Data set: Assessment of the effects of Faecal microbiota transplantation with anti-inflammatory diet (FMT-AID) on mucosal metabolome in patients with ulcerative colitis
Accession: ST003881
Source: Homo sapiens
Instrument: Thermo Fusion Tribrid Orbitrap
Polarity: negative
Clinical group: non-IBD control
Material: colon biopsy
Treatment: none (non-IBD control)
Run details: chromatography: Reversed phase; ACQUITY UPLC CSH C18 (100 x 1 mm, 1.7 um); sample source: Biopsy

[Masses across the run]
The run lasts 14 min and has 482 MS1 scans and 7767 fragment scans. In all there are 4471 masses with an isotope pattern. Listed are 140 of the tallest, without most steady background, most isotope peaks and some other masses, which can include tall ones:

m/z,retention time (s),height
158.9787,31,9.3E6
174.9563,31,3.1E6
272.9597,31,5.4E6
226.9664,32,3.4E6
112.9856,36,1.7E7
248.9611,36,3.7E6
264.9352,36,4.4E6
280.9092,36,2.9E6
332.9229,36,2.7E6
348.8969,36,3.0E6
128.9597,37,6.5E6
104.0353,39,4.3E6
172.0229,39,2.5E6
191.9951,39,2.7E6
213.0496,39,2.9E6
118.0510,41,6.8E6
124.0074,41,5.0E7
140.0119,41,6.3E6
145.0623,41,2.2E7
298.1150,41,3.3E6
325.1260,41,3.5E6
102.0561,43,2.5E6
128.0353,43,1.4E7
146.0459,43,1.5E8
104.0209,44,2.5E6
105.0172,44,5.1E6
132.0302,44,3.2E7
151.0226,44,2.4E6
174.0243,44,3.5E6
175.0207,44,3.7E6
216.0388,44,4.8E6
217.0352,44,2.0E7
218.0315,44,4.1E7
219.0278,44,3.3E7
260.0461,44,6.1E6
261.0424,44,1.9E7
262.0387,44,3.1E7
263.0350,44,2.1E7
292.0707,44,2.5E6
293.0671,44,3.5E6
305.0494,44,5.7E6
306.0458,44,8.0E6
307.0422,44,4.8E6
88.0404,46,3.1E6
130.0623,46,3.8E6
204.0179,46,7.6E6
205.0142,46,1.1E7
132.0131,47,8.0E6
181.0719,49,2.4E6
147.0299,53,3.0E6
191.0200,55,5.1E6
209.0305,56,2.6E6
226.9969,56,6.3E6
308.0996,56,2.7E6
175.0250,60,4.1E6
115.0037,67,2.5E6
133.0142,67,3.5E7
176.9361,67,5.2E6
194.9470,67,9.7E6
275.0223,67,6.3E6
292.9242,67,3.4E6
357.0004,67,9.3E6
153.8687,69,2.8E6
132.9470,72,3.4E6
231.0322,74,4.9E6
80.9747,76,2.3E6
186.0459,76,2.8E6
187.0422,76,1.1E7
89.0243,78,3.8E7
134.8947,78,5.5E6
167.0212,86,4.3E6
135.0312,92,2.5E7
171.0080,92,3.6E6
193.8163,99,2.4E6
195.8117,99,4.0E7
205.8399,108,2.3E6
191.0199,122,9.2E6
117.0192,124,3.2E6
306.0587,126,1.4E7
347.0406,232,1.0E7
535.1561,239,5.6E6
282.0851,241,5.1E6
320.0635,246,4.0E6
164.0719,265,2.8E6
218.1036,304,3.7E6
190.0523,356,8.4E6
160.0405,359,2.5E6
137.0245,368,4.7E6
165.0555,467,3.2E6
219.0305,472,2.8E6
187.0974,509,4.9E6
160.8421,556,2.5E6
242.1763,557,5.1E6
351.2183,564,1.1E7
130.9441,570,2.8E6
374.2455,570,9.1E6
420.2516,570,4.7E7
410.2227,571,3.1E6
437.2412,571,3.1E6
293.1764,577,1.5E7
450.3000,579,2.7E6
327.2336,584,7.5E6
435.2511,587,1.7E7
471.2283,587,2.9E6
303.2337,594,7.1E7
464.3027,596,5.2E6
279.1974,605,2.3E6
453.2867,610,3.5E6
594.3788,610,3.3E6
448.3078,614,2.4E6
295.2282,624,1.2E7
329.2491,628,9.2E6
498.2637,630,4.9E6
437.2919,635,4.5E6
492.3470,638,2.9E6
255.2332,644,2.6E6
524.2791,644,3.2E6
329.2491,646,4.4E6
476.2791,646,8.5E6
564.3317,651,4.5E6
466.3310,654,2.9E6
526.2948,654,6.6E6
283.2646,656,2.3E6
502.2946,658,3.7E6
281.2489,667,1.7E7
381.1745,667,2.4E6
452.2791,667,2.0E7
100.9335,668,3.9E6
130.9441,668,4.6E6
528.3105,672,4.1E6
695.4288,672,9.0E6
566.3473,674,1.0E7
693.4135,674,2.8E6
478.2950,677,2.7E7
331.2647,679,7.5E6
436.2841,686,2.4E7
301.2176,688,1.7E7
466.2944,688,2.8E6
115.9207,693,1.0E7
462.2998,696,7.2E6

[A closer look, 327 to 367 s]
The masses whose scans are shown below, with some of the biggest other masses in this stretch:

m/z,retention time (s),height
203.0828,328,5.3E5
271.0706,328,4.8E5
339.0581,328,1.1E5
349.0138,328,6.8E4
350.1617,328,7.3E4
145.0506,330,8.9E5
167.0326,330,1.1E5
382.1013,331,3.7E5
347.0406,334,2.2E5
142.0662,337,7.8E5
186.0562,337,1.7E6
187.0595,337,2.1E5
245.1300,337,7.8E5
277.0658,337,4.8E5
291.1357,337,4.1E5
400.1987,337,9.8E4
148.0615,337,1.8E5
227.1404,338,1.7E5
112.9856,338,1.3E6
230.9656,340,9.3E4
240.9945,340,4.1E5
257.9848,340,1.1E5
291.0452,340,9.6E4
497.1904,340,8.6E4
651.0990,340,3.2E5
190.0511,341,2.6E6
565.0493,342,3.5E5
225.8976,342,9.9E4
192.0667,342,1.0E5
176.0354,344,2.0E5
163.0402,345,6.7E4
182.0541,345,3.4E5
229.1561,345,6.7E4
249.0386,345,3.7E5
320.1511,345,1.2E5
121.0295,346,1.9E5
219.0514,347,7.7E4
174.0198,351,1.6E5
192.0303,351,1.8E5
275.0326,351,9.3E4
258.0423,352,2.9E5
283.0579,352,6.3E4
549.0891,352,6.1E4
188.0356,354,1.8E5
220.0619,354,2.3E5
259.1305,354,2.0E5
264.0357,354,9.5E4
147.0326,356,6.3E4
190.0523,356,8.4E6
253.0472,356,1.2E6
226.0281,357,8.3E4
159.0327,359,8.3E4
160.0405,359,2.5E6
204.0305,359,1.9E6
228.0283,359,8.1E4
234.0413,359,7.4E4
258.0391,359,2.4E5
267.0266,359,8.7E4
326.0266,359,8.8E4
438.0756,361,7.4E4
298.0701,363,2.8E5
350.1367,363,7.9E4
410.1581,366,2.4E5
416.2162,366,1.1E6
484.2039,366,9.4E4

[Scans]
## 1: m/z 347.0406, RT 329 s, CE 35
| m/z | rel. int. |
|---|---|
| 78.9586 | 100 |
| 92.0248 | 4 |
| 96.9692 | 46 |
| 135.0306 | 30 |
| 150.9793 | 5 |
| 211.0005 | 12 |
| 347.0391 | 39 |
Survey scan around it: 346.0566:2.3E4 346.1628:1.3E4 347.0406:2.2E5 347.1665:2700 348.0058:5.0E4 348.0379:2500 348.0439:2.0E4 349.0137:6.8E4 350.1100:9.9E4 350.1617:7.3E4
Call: Level 2: Inosine-5'-monophosphate | C10H13N4O8P | [M-H]- | O=c1[nH]cnc2c1ncn2C1OC(COP(=O)(O)O)C(O)C1O Regioisomers cannot be ruled out by MS2.
Peaks: 347.0391: precursor | 150.9793: C3H4O5P- | 135.0306: C5H3N4O- | 96.9692: H2O4P- dihydrogen phosphate | 92.0248: C4H2N3- | 78.9586: O3P- metaphosphate

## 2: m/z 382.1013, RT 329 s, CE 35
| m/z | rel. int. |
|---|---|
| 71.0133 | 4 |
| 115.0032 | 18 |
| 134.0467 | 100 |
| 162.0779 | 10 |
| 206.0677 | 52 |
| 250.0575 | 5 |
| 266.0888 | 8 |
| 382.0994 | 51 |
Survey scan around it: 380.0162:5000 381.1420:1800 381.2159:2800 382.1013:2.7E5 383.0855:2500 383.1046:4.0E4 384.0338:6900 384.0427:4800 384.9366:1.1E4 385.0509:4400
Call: [M-H]- of S-N6-succinyladenosine (C14H17N5O8); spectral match. O=C(O)CC(Nc1ncnc2c1ncn2C1OC(CO)C(O)C1O)C(=O)O. (Nucleosides, nucleotides, and analogues / Purine nucleosides).
Peaks: 382.0994: precursor | 266.0888: C10H12N5O4- | 250.0575: C9H8N5O4- | 206.0677: C8H8N5O2- | 162.0779: C7H8N5- | 134.0467: C5H4N5- deprotonated adenine | 115.0032: C4H3O4- | 71.0133: C3H3O2-

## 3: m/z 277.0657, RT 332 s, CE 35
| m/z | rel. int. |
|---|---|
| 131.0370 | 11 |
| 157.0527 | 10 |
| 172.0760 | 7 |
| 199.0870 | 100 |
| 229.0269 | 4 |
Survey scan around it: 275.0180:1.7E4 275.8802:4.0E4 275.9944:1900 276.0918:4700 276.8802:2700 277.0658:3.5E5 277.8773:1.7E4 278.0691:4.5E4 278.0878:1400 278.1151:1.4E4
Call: Likely formula C13H14N2O3S ([M-H]-, ion C13H13N2O3S-). (p = 0.92).
Peaks: 199.0870: C12H11N2O- | 172.0760: C11H10NO- | 157.0527: C10H7NO-• | 131.0370: C8H5NO-•
Structure candidates for C13H14N2O3S [M-H]-, most likely first: O=C(O)C1CSC(Cc2c[nH]c3ccc(O)cc23)N1, p=0.18 | none of these, p=0.82

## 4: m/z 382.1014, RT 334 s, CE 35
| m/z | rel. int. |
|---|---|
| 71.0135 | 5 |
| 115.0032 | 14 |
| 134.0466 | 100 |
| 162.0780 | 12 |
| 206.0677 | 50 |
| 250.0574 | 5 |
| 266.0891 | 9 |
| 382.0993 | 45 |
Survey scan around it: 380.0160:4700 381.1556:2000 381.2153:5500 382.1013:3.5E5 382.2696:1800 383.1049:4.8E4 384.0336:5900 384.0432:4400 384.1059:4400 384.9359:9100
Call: C14H17N5O8, seen as [M-H]-. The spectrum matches S-N6-succinyladenosine, O=C(O)CC(Nc1ncnc2c1ncn2C1OC(CO)C(O)C1O)C(=O)O (MSI level 2).
Peaks: 382.0993: precursor | 250.0574: C9H8N5O4- | 206.0677: C8H8N5O2- | 162.0780: C7H8N5- | 134.0466: C5H4N5- deprotonated adenine | 115.0032: C4H3O4- | 71.0135: C3H3O2-

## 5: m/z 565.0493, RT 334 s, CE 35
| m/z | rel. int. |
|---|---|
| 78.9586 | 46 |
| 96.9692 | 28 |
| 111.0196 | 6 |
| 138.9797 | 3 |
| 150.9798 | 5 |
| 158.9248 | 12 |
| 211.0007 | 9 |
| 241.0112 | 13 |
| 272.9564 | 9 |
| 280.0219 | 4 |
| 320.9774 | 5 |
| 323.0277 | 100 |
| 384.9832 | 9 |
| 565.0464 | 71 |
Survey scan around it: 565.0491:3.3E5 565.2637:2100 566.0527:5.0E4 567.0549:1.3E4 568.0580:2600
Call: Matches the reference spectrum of Uridine diphosphate glucose. Formula C15H24N2O17P2, ion [M-H]-, structure C1(CO)OC(OP(=O)(O)OP(=O)(O)OCC2OC(n3ccc(O)nc3=O)C(O)C2O)C(O)C(O)C1O. Stereochemistry is not determined. Compound class: Nucleosides, nucleotides, and analogues > Pyrimidine nucleotides.
Peaks: 565.0464: precursor | 384.9832: C9H11N2O11P2- | 320.9774: C6H11O11P2- | 280.0219: C8H11NO8P- | 241.0112: C6H10O8P- | 211.0007: C5H8O7P- | 150.9798: C3H4O5P- | 138.9797: C2H4O5P- | 111.0196: C4H3N2O2- | 96.9692: H2O4P- | 78.9586: O3P-

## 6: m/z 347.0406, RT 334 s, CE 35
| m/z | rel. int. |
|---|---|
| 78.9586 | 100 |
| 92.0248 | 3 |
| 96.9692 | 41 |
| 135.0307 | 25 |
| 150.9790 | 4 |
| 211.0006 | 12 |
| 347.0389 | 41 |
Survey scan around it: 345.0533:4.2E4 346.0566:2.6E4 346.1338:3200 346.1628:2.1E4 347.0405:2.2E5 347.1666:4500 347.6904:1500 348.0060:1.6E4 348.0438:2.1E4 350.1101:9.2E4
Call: C10H13N4O8P, seen as [M-H]-. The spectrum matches Inosine-5'-monophosphate, O=c1[nH]cnc2c1ncn2C1OC(COP(=O)(O)O)C(O)C1O (MSI level 2). A positional isomer or stereoisomer could give the same spectrum. Compound class: Purine nucleotides.
Peaks: 347.0389: precursor | 150.9790: C3H4O5P- | 135.0307: C5H3N4O- | 96.9692: H2O4P- dihydrogen phosphate | 92.0248: C4H2N3- | 78.9586: O3P- metaphosphate

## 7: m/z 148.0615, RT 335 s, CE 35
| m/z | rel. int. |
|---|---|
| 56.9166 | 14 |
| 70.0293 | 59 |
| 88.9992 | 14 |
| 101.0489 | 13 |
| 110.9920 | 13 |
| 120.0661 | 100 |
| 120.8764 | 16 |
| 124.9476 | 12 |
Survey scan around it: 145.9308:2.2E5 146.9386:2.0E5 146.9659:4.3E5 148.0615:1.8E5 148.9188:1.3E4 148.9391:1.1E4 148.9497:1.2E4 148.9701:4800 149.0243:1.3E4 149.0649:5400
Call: Likely formula C5H11NO4 ([M-H]-, ion C5H10NO4-). This scan alone may not settle the call. (p = 0.92).
Peaks: 120.0661: C4H10NO3- | 70.0293: C3H4NO-
Structure candidates for C5H11NO4 [M-H]-, most likely first: N-[1,3-dihydroxy-2-(hydroxymethyl)propan-2-yl]formamide, O=CNC(CO)(CO)CO, p=0.44 | N-(2,3,4-trihydroxybutyl)formamide, O=CNCC(O)C(O)CO, p=0.04 | N-(1,3,4-trihydroxybutan-2-yl)formamide, O=CNC(CO)C(O)CO, p=0.03 | none of these, p=0.49

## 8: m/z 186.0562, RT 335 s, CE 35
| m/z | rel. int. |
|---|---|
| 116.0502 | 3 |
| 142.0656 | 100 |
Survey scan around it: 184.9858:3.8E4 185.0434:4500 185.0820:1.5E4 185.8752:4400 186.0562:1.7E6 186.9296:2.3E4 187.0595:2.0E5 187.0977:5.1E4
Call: Likely formula C11H9NO2 ([M-H]-, ion C11H8NO2-). (p = 0.99). Likely class: Indoles and derivatives.
Peaks: 142.0656: C10H8N-
Structure candidates for C11H9NO2 [M-H]-, most likely first: Indoleacrylic acid, O=C(O)C=Cc1c[nH]c2ccccc12, p=0.36 | none of these, p=0.64

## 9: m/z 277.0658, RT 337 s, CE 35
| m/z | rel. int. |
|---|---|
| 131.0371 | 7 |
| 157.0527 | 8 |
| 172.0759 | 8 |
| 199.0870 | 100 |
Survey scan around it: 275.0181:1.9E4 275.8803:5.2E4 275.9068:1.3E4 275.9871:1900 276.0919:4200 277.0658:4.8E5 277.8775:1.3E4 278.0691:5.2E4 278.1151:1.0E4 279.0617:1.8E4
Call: Likely formula C13H14N2O3S ([M-H]-, ion C13H13N2O3S-). (p = 0.93).
Peaks: 199.0870: C12H11N2O- | 172.0759: C11H10NO-
Structure candidates for C13H14N2O3S [M-H]-, most likely first: O=C(O)C1CSC(Cc2c[nH]c3ccc(O)cc23)N1, p=0.18 | none of these, p=0.82

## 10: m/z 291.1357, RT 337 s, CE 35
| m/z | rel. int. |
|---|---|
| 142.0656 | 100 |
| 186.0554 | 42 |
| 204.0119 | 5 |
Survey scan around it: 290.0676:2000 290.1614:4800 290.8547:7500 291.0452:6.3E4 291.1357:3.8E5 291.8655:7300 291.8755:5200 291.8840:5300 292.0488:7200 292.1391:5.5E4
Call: Ion formula probably C15H19N2O4-. This ion alone may not settle the call. (p = 0.86).
Peaks: 186.0554: C11H8NO2- | 142.0656: C10H8N-

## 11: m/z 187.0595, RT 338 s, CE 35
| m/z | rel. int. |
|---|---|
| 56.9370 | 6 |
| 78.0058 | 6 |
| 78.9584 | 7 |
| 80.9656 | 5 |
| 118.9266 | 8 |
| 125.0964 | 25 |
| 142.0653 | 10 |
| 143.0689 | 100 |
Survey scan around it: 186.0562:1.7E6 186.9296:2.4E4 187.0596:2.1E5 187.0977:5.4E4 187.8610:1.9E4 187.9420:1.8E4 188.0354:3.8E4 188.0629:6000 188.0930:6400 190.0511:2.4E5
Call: The ion is C11H8NO2-. The selected precursor is its M+1 isotope peak.

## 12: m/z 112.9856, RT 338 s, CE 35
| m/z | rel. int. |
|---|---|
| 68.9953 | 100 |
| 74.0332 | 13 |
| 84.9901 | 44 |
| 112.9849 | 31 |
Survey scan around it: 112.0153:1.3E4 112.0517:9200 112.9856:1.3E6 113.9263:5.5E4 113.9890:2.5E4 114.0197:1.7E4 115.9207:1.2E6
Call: Likely formula C2HF3O2 ([M-H]-, ion C2F3O2-). (p = 0.99). Likely class: Carboxylic acids and derivatives.
Peaks: 112.9849: precursor | 84.9901: CF3O- | 68.9953: CF3-
Structure candidates for C2HF3O2 [M-H]-, most likely first: Trifluoroacetic acid, O=C(O)C(F)(F)F, p=0.41 | 2,2-difluoro-2-hydroxyacetyl fluoride, O=C(F)C(O)(F)F, p=0.21 | fluoro 2,2-difluoroacetate, O=C(OF)C(F)F, p=0.03 | none of these, p=0.35

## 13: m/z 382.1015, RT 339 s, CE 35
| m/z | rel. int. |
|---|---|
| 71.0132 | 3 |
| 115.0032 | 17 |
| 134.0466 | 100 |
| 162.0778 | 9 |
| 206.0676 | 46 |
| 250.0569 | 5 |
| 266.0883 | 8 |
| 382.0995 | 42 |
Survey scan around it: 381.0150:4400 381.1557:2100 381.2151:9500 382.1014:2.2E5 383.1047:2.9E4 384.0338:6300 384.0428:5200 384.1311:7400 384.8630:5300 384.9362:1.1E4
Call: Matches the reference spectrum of S-N6-succinyladenosine. Formula C14H17N5O8, ion [M-H]-, structure O=C(O)CC(Nc1ncnc2c1ncn2C1OC(CO)C(O)C1O)C(=O)O.
Peaks: 382.0995: precursor | 266.0883: C10H12N5O4- | 250.0569: C9H8N5O4- | 206.0676: C8H8N5O2- | 162.0778: C7H8N5- | 134.0466: C5H4N5- deprotonated adenine | 115.0032: C4H3O4- | 71.0132: C3H3O2-

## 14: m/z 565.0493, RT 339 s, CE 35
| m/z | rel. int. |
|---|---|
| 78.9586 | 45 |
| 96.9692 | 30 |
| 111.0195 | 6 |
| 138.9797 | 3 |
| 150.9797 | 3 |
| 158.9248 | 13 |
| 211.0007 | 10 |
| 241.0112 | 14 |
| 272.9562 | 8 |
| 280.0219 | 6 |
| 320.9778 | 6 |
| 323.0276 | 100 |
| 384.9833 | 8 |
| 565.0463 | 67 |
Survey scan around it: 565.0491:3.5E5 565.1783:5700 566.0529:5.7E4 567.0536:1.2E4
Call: Level 2: Uridine diphosphate glucose | C15H24N2O17P2 | [M-H]- | O=c1nc(O)ccn1C1OC(COP(=O)(O)OP(=O)(O)OC2OC(CO)C(O)C(O)C2O)C(O)C1O Stereochemistry is not determined.
Peaks: 565.0463: precursor | 384.9833: C9H11N2O11P2- | 280.0219: C8H11NO8P- | 241.0112: C6H10O8P- | 211.0007: C5H8O7P- | 150.9797: C3H4O5P- | 138.9797: C2H4O5P- | 111.0195: C4H3N2O2- | 96.9692: H2O4P- | 78.9586: O3P-

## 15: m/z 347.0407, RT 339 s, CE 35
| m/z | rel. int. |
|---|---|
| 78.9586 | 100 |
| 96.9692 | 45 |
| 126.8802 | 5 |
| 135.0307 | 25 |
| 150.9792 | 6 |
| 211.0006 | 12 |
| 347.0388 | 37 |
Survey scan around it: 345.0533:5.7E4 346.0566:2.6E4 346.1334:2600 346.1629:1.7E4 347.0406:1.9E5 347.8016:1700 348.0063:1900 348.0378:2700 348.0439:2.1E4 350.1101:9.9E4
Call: Putatively Inosine-5'-monophosphate (C10H13N4O8P, [M-H]-): O=c1[nH]cnc2c1ncn2C1OC(COP(=O)(O)O)C(O)C1O.
Peaks: 347.0388: precursor | 150.9792: C3H4O5P- | 135.0307: C5H3N4O- | 96.9692: H2O4P- dihydrogen phosphate | 78.9586: O3P- metaphosphate

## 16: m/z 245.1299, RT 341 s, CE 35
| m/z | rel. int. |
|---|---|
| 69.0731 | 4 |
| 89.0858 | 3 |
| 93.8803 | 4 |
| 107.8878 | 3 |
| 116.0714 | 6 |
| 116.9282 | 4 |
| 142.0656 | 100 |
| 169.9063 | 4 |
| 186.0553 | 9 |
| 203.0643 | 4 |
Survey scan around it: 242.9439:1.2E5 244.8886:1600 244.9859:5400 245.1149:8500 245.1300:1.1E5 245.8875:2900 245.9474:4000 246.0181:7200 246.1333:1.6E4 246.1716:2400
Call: [M-H]- of C14H18N2O2, probably Hypaphorine, C[N+](C)(C)C(Cc1c[nH]c2ccccc12)C(=O)O. (p = 0.77).
Peaks: 186.0553: C11H8NO2- | 142.0656: C10H8N- | 116.0714: C5H10NO2-
Structure candidates, most likely first: Hypaphorine, C[N+](C)(C)C(Cc1c[nH]c2ccccc12)C(=O)O as [M-H]-, p=0.77 | 3-(1H-indol-3-yl)-2-(propylamino)propanoic acid, CCCNC(Cc1c[nH]c2ccccc12)C(=O)O as [M-H]-, p=0.09 | none of these, p=0.14

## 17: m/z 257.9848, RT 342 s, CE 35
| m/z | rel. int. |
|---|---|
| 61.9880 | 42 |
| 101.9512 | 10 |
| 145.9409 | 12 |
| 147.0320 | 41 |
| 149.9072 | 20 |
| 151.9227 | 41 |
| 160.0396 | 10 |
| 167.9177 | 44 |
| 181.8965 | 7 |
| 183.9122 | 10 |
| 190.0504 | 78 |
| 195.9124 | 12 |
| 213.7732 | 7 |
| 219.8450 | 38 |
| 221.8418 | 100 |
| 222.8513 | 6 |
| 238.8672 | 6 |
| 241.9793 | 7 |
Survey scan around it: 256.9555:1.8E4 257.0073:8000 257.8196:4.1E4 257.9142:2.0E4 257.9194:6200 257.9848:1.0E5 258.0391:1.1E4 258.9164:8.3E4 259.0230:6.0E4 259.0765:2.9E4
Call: Likely inorganic or metal-containing ion. This scan alone may not settle the call. (p = 0.78)

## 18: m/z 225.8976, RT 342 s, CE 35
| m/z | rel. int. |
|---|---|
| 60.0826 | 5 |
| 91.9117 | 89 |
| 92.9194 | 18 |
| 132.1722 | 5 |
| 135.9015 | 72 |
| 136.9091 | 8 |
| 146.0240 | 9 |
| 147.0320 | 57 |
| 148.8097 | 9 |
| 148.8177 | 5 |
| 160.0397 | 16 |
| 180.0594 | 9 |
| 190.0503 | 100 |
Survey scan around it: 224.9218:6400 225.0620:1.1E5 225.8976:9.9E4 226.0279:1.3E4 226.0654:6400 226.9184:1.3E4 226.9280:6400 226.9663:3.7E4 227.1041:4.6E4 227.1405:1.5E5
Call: Likely inorganic or metal-containing ion. (p = 0.80)

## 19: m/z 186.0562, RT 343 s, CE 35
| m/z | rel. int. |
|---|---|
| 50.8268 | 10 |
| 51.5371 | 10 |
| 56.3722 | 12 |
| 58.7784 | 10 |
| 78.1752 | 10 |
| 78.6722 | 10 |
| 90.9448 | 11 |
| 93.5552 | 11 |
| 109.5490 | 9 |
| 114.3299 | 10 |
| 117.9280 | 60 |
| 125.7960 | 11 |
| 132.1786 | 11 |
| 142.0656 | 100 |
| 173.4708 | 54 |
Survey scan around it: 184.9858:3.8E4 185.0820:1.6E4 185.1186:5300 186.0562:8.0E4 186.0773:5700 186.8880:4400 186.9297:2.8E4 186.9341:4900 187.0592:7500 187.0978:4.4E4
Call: Likely formula C11H9NO2 ([M-H]-, ion C11H8NO2-). Some main peaks are unassigned, so the spectrum may be mixed.

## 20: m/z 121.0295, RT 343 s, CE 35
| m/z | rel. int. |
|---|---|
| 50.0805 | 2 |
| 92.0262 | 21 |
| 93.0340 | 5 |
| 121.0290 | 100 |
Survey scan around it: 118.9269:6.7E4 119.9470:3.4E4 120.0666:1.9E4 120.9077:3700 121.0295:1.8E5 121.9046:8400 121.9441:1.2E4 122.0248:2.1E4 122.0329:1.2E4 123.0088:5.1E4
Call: The ion is C7H5O2-. (p = 1.00).
Peaks: 121.0290: precursor | 93.0340: C6H5O- | 92.0262: C6H4O-•

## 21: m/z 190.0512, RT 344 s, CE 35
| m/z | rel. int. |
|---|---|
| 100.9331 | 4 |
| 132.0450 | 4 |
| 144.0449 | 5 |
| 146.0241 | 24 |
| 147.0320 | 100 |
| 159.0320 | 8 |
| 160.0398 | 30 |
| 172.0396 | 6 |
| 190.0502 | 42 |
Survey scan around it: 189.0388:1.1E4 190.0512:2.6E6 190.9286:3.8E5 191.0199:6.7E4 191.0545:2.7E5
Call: The ion is C10H8NO3-. (p = 1.00).
Peaks: 190.0502: precursor | 172.0396: C10H6NO2- | 160.0398: C9H6NO2- | 147.0320: C8H5NO2-• | 144.0449: C9H6NO-

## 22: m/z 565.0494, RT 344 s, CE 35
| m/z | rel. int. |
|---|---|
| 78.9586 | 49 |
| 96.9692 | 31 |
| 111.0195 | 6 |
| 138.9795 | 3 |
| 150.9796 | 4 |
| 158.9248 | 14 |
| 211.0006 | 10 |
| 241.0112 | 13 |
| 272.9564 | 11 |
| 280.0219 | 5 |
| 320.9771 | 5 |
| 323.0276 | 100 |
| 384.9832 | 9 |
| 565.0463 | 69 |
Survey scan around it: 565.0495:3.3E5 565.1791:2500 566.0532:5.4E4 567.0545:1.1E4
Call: Level 2: Uridine diphosphate glucose | C15H24N2O17P2 | [M-H]- | O=c1nc(O)ccn1C1OC(COP(=O)(O)OP(=O)(O)OC2OC(CO)C(O)C(O)C2O)C(O)C1O Isomers are not excluded.
Peaks: 565.0463: precursor | 384.9832: C9H11N2O11P2- | 320.9771: C6H11O11P2- | 280.0219: C8H11NO8P- | 241.0112: C6H10O8P- | 211.0006: C5H8O7P- | 150.9796: C3H4O5P- | 138.9795: C2H4O5P- | 111.0195: C4H3N2O2- | 96.9692: H2O4P- | 78.9586: O3P-

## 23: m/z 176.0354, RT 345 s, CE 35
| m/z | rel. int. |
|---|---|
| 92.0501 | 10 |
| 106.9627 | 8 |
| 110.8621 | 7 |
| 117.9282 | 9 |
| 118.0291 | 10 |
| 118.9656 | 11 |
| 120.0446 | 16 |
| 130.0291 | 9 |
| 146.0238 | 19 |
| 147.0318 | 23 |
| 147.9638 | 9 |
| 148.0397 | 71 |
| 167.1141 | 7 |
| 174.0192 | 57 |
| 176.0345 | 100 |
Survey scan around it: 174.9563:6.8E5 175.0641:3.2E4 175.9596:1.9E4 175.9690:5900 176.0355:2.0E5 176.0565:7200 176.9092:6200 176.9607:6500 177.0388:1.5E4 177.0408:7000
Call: Ion formula probably C9H6NO3-. (p = 0.73).
Peaks: 176.0345: precursor | 148.0397: C8H6NO2- | 147.0318: C8H5NO2-• | 120.0446: C7H6NO- | 118.0291: C7H4NO- | 92.0501: C6H6N-

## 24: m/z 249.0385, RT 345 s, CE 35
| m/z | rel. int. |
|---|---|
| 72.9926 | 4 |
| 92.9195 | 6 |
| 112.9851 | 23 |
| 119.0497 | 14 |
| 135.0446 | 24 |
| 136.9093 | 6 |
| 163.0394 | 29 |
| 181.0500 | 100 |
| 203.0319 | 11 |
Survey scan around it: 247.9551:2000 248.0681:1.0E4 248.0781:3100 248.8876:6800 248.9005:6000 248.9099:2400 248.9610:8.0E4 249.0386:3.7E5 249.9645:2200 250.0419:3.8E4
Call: The ion is C10H10NaO6-. This ion alone may not settle the call. (p = 0.98).
Peaks: 203.0319: C9H8NaO4- | 181.0500: C9H9O4- | 163.0394: C9H7O3- | 135.0446: C8H7O2- | 119.0497: C8H7O- | 112.9851: C2H2NaO4-

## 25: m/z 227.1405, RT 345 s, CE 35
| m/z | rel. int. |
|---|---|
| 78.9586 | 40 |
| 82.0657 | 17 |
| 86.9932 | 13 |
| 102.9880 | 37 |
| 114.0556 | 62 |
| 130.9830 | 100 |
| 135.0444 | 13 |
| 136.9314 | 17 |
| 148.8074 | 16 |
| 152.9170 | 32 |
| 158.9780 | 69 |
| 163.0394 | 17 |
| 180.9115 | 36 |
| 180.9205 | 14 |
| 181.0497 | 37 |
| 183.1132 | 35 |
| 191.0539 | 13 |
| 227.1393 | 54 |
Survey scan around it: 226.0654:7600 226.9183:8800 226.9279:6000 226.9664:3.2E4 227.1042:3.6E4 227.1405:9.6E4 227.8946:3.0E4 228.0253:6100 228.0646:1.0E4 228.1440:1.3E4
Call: Ion formula probably C11H19N2O3-. Some main peaks are unassigned, so the spectrum may be mixed. The spectrum may be mixed.

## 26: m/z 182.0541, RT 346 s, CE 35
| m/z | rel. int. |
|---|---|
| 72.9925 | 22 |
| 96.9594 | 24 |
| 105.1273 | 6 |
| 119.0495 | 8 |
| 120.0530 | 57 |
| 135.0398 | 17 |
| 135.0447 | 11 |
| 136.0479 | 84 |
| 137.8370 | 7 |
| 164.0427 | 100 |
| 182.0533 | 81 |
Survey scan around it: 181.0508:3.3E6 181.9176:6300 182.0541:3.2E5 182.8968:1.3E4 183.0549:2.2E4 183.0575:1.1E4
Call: Ion formula probably C9H9O4-. The selected precursor is its M+1 isotope peak.

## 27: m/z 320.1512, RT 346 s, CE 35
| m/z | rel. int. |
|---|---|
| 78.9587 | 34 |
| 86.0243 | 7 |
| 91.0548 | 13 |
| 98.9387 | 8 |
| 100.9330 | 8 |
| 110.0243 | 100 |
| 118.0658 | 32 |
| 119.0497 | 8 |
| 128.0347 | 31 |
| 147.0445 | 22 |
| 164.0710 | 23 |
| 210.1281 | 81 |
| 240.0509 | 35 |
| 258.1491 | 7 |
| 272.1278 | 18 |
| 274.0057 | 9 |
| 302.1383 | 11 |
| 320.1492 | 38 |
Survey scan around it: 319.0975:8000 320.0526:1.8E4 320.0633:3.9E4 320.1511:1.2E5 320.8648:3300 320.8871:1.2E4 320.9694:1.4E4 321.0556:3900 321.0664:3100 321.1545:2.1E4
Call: Ion formula probably C17H22NO5-. (p = 0.59).
Peaks: 320.1492: precursor | 302.1383: C17H20NO4- | 272.1278: C16H18NO3- | 258.1491: C16H20NO2- | 210.1281: C15H16N- | 164.0710: C9H10NO2- | 147.0445: C9H7O2- | 128.0347: C5H6NO3- | 119.0497: C8H7O- | 118.0658: C8H8N- | 110.0243: C5H4NO2- | 91.0548: C7H7- | 86.0243: C3H4NO2-

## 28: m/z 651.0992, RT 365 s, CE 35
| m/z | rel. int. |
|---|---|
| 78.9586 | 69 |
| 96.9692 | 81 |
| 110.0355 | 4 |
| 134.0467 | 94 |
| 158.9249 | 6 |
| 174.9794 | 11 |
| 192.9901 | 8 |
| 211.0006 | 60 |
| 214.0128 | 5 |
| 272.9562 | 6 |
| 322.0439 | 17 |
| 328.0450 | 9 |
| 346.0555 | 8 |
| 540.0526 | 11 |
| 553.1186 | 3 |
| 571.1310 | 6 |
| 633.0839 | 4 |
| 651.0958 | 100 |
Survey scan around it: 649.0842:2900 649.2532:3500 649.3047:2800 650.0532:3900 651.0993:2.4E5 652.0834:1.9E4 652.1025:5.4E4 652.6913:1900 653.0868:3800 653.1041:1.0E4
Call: Likely formula C19H26N8O14P2 ([M-H]-, ion C19H25N8O14P2-). (p = 0.99).
Peaks: 651.0958: precursor | 633.0839: C19H23N8O13P2- | 174.9794: C5H4O5P- | 134.0467: C5H4N5- | 110.0355: C4H4N3O- | 96.9692: H2O4P- | 78.9586: O3P-
Structure candidates for C19H26N8O14P2 [M-H]-, most likely first: Nc1ccn(C2OC(COP(=O)(O)OC3C(CO)OC(n4cnc5c(N)ncnc54)C3O)C(OP(=O)(O)O)C2O)c(=O)n1, p=0.17 | Nc1ccn(C2OC(COP(=O)(O)OC3C(COP(=O)(O)O)OC(n4cnc5c(N)ncnc54)C3O)C(O)C2O)c(=O)n1, p=0.06 | Nc1ccn(C2OC(CO)C(OP(=O)(O)OCC3OC(n4cnc5c(N)ncnc54)C(O)C3OP(=O)(O)O)C2O)c(=O)n1 (in silico), p=0.05 | Nc1ccn(C2OC(COP(=O)(O)OC3C(CO)OC(n4cnc5c(N)ncnc54)C3OP(=O)(O)O)C(O)C2O)c(=O)n1, p=0.04 | none of these, p=0.68

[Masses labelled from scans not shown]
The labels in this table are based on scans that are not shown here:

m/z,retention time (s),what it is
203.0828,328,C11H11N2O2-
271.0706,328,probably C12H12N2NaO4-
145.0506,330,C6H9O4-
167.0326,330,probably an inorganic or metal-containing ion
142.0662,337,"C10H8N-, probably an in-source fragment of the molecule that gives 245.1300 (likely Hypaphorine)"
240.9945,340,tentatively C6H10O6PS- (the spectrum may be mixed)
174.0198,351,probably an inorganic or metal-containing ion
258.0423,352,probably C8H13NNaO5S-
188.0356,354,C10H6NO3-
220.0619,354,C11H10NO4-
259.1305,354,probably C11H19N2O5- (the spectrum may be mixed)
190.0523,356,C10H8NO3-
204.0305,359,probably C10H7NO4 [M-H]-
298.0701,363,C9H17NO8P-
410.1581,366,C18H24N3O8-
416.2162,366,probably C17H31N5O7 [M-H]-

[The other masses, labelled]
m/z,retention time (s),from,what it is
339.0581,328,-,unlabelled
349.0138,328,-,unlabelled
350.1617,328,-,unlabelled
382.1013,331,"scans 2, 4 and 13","putatively S-N6-succinyladenosine, C14H17N5O8 [M-H]-"
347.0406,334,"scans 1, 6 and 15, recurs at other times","putatively Inosine-5'-monophosphate, C10H13N4O8P [M-H]- (perhaps background, or a peak's tail)"
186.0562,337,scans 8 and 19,probably C11H9NO2 [M-H]-
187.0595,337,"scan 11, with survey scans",probably an isotope peak of 186.0562
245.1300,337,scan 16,"likely Hypaphorine, C14H18N2O2 [M-H]-"
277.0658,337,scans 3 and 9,probably C13H14N2O3S [M-H]-
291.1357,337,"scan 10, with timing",probably [M+HCOO]- of the molecule that gives 245.1300 (likely Hypaphorine)
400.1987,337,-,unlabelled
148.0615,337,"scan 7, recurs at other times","probably C5H11NO4 [M-H]- (perhaps background, or a peak's tail)"
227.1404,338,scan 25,tentatively C11H19N2O3- (the spectrum may be mixed)
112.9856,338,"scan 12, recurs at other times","probably C2HF3O2 [M-H]- (perhaps background, or a peak's tail)"
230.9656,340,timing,probably [M+Cl]- of the molecule that gives 240.9945 (tentatively C5H9O4PS)
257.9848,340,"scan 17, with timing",probably [M+NO3]- of the molecule that gives 240.9945 (tentatively C5H9O4PS)
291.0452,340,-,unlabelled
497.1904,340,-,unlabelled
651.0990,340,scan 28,probably C19H26N8O14P2 [M-H]-
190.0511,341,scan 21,C10H8NO3-
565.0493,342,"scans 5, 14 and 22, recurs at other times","putatively Uridine diphosphate glucose or an isomer, C15H24N2O17P2 [M-H]- (perhaps background, or a peak's tail)"
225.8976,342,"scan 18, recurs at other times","probably an inorganic or metal-containing ion (perhaps background, or a peak's tail)"
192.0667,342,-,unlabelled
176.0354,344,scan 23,tentatively C9H6NO3-
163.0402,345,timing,probably an in-source fragment of the molecule that gives 249.0386 (C10H10NaO6-)
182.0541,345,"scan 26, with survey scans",probably an isotope peak of 181.0508
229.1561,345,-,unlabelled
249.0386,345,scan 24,probably C10H10NaO6-
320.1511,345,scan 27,tentatively C17H22NO5-
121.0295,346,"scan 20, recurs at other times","C7H5O2- (perhaps background, or a peak's tail)"
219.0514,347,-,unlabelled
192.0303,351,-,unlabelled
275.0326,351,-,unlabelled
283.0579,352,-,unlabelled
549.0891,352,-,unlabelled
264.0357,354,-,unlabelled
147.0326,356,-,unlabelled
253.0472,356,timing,probably [M+NO3]- of the molecule that gives 190.0523 (C10H9NO3)
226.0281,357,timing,probably [M+Cl]- of the molecule that gives 190.0523 (C10H9NO3)
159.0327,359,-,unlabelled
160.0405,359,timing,probably [M-H]- of the molecule that gives 220.0619 (C9H7NO2)
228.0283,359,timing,probably [M-H+HCOONa]- of the molecule that gives 220.0619 (C9H7NO2)
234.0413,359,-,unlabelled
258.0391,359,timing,probably [M-H+HCOONa]- of the molecule that gives 190.0523 (C10H9NO3)
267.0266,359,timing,probably [M+NO3]- of the molecule that gives 204.0305 (C10H7NO4)
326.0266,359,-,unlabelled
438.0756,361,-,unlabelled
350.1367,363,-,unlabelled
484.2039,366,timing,probably [M-H+HCOONa]- of the molecule that gives 416.2162 (C17H31N5O7)

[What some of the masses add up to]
- At 337 s, 3 masses probably come from one molecule, likely Hypaphorine (C14H18N2O2): 245.1300 [M-H]-, 291.1357 [M+HCOO]- and 142.0662 fragment.
- At 340 s, 3 masses probably come from one molecule, C5H9O4PS: 240.9945 [M+HCOO]-, 230.9656 [M+Cl]- and 257.9848 [M+NO3]-.
- At 354 s, 3 masses probably come from one molecule, C9H7NO2: 220.0619 [M+CH3COO]-, 160.0405 [M-H]- and 228.0283 [M-H+HCOONa]-.
- At 356 s, 4 masses probably come from one molecule, C10H9NO3: 190.0523 [M-H]-, 226.0281 [M+Cl]-, 253.0472 [M+NO3]- and 258.0391 [M-H+HCOONa]-.
- At 359 s, 2 masses probably come from one molecule, C10H7NO4: 204.0305 [M-H]- and 267.0266 [M+NO3]-.
- At 366 s, 2 masses probably come from one molecule, C17H31N5O7: 416.2162 [M-H]- and 484.2039 [M-H+HCOONa]-.